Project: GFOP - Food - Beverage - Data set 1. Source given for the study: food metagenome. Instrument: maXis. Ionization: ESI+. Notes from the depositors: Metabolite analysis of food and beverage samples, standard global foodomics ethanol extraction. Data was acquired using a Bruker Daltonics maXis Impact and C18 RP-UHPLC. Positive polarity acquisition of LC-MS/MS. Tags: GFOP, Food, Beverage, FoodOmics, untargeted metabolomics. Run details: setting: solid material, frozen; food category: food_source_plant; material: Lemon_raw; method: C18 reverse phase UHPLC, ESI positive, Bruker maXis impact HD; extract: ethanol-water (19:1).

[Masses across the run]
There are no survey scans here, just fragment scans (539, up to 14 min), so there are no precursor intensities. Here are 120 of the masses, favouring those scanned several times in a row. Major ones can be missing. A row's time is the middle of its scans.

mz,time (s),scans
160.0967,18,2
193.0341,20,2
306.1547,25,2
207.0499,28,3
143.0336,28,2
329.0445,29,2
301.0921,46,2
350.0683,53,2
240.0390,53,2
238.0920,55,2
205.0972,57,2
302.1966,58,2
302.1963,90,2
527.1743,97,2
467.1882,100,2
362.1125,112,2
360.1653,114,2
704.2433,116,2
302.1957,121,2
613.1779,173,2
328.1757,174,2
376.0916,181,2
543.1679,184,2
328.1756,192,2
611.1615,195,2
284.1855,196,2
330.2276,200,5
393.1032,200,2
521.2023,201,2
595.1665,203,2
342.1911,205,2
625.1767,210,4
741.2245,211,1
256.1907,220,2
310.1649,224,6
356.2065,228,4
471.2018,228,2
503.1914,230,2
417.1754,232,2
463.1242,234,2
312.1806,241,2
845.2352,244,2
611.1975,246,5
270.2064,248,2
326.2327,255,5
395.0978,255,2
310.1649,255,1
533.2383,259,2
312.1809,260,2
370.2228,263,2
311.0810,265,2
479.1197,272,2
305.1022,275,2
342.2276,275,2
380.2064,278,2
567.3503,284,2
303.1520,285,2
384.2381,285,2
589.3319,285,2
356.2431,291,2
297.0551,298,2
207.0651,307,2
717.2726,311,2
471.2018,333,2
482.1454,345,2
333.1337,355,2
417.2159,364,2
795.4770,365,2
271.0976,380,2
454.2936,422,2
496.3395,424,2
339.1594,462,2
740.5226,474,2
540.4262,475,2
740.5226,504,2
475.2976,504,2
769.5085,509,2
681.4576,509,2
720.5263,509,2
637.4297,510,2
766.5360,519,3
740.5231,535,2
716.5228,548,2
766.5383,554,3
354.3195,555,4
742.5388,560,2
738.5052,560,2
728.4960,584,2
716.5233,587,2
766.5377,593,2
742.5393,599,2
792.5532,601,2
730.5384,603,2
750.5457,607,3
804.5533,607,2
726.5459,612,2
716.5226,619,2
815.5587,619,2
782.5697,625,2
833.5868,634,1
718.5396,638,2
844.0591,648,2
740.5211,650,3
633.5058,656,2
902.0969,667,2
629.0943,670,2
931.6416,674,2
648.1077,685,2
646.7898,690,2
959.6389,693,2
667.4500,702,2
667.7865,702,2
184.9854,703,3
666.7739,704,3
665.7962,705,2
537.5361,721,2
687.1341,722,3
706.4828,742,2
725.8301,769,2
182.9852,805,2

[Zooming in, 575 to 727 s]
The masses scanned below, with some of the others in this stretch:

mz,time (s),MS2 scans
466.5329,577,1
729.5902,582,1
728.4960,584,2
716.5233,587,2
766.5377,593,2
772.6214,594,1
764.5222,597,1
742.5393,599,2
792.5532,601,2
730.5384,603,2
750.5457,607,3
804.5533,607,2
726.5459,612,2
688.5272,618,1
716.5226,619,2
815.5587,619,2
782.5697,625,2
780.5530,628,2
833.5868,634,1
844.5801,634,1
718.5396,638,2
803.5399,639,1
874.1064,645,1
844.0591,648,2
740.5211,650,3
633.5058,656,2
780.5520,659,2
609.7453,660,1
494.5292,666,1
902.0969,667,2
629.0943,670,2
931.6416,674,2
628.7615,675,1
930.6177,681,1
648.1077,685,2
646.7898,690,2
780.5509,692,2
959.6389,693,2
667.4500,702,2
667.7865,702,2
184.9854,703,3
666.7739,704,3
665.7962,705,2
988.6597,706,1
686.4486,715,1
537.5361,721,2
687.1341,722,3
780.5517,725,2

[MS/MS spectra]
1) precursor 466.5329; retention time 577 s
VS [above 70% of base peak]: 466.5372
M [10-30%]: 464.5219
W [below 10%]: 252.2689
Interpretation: Reads as inorganic or metal-containing ion.

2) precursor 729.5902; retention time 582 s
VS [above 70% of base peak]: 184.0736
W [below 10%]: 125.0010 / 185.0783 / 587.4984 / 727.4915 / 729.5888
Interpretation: Fragments are those of a sphingomyelin. Mass fits SM 36:2;O2, C41H81N2O6P, as [M+H]+.
Assigned peaks: 729.5888 C41H82N2O6P+ precursor | 184.0736 C5H15NO4P+

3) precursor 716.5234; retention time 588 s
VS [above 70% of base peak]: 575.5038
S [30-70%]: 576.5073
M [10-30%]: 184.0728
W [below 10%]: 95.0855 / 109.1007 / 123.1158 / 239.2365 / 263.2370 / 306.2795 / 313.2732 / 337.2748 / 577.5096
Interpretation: Composition C39H75NO8P+; not identified further.
Assigned peaks: 575.5038 C37H67O4+ (loss of C2H8NO4P) | 306.2795 C20H36NO+ | 263.2370 C18H31O+ | 239.2365 C16H31O+ | 184.0728 C5H15NO4P+

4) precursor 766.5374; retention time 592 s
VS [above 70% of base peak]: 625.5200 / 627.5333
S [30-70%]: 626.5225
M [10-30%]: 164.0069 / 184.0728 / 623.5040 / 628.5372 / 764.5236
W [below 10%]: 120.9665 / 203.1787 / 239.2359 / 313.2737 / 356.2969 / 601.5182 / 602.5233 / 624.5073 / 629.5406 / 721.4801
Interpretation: Composition C43H77NO8P+; not identified further. Likely class: Glycerophospholipids.
Assigned peaks: 721.4801 C41H70O8P+ (loss of C2H7N) | 627.5333 C41H71O4+ (loss of C2H6NO4P) | 625.5200 C41H69O4+ (loss of C2H8NO4P) | 623.5040 C41H67O4+ | 601.5182 C39H69O4+ (loss of C4H8NO4P) | 313.2737 C19H37O3+ | 239.2359 C16H31O+ | 184.0728 C5H15NO4P+

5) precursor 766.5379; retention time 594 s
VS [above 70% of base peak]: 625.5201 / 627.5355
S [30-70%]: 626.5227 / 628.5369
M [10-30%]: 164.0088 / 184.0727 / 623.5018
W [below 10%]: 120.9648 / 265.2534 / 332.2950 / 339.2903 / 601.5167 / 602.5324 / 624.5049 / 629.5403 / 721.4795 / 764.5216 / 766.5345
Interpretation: Composition C43H77NO8P+; not identified further.
Assigned peaks: 766.5345 C43H77NO8P+ precursor | 721.4795 C41H70O8P+ (loss of C2H7N) | 627.5355 C41H71O4+ (loss of C2H6NO4P) | 625.5201 C41H69O4+ (loss of C2H8NO4P) | 601.5167 C39H69O4+ (loss of C4H8NO4P) | 339.2903 C21H39O3+ | 184.0727 C5H15NO4P+

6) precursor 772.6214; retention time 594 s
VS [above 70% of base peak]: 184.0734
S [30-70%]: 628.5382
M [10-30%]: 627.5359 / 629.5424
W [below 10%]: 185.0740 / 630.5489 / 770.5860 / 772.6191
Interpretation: [M+H]+ of PC O-36:2, C44H86NO7P (rule-based lipid annotation).
Assigned peaks: 772.6191 C44H87NO7P+ precursor | 627.5359 C41H71O4+ | 184.0734 C5H15NO4P+

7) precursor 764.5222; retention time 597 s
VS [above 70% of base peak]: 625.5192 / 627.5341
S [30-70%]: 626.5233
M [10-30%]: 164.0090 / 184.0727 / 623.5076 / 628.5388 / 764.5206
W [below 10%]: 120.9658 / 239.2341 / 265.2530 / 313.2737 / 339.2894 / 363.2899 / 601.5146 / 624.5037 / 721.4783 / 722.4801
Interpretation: Composition C41H76NNaO8P+; not identified further. Likely class: Glycerophospholipids. Another ion of the same compound would help confirm this.
Assigned peaks: 764.5206 C41H76NNaO8P+ precursor | 721.4783 C39H71NaO8P+ (loss of C2H5N) | 601.5146 C37H70NaO4+ (loss of C4H6NO4P) | 339.2894 C21H39O3+ | 313.2737 C19H37O3+ | 265.2530 C18H33O+ | 164.0090 C2H8NNaO4P+

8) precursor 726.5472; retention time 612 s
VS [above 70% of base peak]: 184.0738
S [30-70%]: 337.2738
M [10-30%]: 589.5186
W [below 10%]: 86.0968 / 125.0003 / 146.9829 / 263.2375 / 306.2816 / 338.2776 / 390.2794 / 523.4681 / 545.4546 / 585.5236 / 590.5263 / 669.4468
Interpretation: Likely formula C41H76NO7P ([M+H]+, ion C41H77NO7P+). Likely class: Glycerophospholipids.
Assigned peaks: 590.5263 C34H73NO4P+ (loss of C7H4O3) | 589.5186 C38H69O4+ (loss of C3H8NO3P) | 585.5236 C39H69O3+ (loss of C2H8NO4P) | 390.2794 C27H36NO+ | 337.2738 C21H37O3+ | 184.0738 C5H15NO4P+

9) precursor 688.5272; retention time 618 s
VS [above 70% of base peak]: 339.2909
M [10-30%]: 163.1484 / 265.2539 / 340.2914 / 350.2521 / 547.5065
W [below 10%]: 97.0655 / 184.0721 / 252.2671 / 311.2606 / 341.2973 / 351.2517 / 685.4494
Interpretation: Composition C38H75NO7P+; not identified further.
Assigned peaks: 547.5065 C36H67O3+ (loss of C2H8NO4P) | 351.2517 C21H35O4+ | 339.2909 C24H37N+• | 163.1484 C12H19+ | 97.0655 C6H9O+

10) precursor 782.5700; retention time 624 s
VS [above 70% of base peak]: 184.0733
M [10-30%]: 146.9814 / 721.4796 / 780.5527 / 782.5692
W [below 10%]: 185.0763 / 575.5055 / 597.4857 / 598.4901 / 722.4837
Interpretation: Best ion formula, uncertain: C44H81NO8P+.
Assigned peaks: 782.5692 C44H81NO8P+ precursor | 184.0733 C5H15NO4P+

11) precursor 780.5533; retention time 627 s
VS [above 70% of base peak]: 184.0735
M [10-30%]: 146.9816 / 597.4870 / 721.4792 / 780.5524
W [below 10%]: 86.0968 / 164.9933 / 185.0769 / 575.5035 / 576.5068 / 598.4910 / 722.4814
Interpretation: Best ion formula, uncertain: C42H80NNaO8P+.
Assigned peaks: 780.5524 C42H80NNaO8P+ precursor | 721.4792 C39H71NaO8P+ (loss of C3H9N) | 575.5035 C37H67O4+ | 146.9816 C2H5NaO4P+

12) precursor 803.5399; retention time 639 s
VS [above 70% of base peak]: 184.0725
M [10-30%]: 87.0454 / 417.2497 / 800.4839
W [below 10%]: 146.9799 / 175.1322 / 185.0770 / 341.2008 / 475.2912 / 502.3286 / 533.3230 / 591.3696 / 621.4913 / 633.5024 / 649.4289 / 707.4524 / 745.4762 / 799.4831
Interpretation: Best ion formula, uncertain: C44H78NNaO8P+. What was isolated is the M+1 isotope of that ion.

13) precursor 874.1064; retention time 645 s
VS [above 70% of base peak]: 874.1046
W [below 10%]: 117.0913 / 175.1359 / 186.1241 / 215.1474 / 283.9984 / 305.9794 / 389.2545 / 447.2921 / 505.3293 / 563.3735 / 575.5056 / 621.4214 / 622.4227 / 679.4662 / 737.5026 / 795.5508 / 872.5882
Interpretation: Fragments with one fitting formula: 117.0913 C6H13O2+. No confident formula. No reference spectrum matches.

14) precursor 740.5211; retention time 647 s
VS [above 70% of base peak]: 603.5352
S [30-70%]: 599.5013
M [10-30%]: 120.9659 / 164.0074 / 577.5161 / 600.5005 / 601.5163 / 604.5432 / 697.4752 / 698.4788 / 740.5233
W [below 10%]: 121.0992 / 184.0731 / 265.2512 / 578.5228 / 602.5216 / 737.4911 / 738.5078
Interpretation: Best ion formula, uncertain: C41H75NO8P+. A better scan would help confirm this.
Assigned peaks: 740.5233 C41H75NO8P+ precursor | 603.5352 C39H71O4+ (loss of C2H4NO4P) | 601.5163 C39H69O4+ (loss of C2H6NO4P) | 600.5005 C38H66NO4+ (loss of C3H9O4P) | 599.5013 C39H67O4+ (loss of C2H8NO4P) | 184.0731 C5H15NO4P+

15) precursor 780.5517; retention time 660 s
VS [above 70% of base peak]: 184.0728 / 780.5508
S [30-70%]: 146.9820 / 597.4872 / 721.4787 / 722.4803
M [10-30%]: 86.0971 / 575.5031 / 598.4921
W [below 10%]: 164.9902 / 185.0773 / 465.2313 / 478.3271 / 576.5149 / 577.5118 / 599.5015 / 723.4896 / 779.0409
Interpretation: Composition C42H80NNaO8P+; not identified further.
Assigned peaks: 780.5508 C42H80NNaO8P+ precursor | 721.4787 C39H71NaO8P+ (loss of C3H9N) | 598.4921 C33H70NNaO4P+ (loss of C9H10O4) | 576.5149 C40H66NO+ | 575.5031 C37H67O4+ | 146.9820 C2H5NaO4P+ | 86.0971 C5H12N+

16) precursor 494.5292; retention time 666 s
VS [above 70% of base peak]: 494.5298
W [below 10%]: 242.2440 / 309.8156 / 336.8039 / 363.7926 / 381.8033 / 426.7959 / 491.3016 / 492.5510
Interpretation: Reads as inorganic or metal-containing ion.

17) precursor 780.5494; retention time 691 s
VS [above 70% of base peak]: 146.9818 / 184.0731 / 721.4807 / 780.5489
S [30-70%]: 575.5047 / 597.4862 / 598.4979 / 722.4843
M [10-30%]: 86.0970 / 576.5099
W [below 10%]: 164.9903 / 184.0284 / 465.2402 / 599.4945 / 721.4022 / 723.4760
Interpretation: Composition C42H80NNaO8P+; not identified further.
Assigned peaks: 780.5489 C42H80NNaO8P+ precursor | 575.5047 C37H67O4+ | 146.9818 C2H5NaO4P+ | 86.0970 C5H12N+

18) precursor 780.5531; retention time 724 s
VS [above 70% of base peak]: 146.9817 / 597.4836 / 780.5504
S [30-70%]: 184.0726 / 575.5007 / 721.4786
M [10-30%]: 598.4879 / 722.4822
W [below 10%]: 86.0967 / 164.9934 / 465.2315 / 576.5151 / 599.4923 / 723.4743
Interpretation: Likely formula C42H80NO8P ([M+Na]+, ion C42H80NNaO8P+).
Assigned peaks: 780.5504 C42H80NNaO8P+ precursor | 721.4786 C39H71NaO8P+ (loss of C3H9N) | 576.5151 C40H66NO+ | 146.9817 C2H5NaO4P+ | 86.0967 C5H12N+

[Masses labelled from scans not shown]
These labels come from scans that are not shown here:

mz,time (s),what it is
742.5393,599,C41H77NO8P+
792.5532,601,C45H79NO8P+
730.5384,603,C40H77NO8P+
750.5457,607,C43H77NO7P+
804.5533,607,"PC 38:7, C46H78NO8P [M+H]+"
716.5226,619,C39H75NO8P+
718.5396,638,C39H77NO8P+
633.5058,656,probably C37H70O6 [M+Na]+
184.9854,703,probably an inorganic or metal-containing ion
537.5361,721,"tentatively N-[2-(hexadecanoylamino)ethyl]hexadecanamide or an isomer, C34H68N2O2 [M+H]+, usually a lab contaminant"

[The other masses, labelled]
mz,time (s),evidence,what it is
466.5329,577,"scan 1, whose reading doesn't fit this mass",unlabelled
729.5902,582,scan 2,"SM 36:2;O2, C41H81N2O6P [M+H]+"
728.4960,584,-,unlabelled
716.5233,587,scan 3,C39H75NO8P+
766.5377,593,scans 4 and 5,C43H77NO8P+
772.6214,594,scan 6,"PC O-36:2, C44H86NO7P [M+H]+"
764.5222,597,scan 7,probably C41H76NNaO8P+
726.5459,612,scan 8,probably C41H76NO7P [M+H]+
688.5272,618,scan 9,C38H75NO7P+
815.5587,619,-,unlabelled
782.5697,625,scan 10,tentatively C44H81NO8P+
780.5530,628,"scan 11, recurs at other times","tentatively C42H80NNaO8P+ (perhaps background, or a peak's tail)"
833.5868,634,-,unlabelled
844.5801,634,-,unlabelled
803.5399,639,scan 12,perhaps an isotope peak of C44H78NNaO8P+
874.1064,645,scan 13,unlabelled
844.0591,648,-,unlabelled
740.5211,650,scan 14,tentatively C41H75NO8P+
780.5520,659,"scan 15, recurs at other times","C42H80NNaO8P+ (perhaps background, or a peak's tail)"
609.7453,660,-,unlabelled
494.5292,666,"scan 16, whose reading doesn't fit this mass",unlabelled
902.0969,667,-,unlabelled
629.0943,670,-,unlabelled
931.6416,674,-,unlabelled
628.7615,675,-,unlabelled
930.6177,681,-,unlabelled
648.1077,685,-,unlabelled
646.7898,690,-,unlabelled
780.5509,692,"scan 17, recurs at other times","C42H80NNaO8P+ (perhaps background, or a peak's tail)"
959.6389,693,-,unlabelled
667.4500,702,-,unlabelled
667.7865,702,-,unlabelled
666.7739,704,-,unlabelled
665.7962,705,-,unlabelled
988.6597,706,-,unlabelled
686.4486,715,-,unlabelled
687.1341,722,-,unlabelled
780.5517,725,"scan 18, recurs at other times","probably C42H80NO8P [M+Na]+ (perhaps background, or a peak's tail)"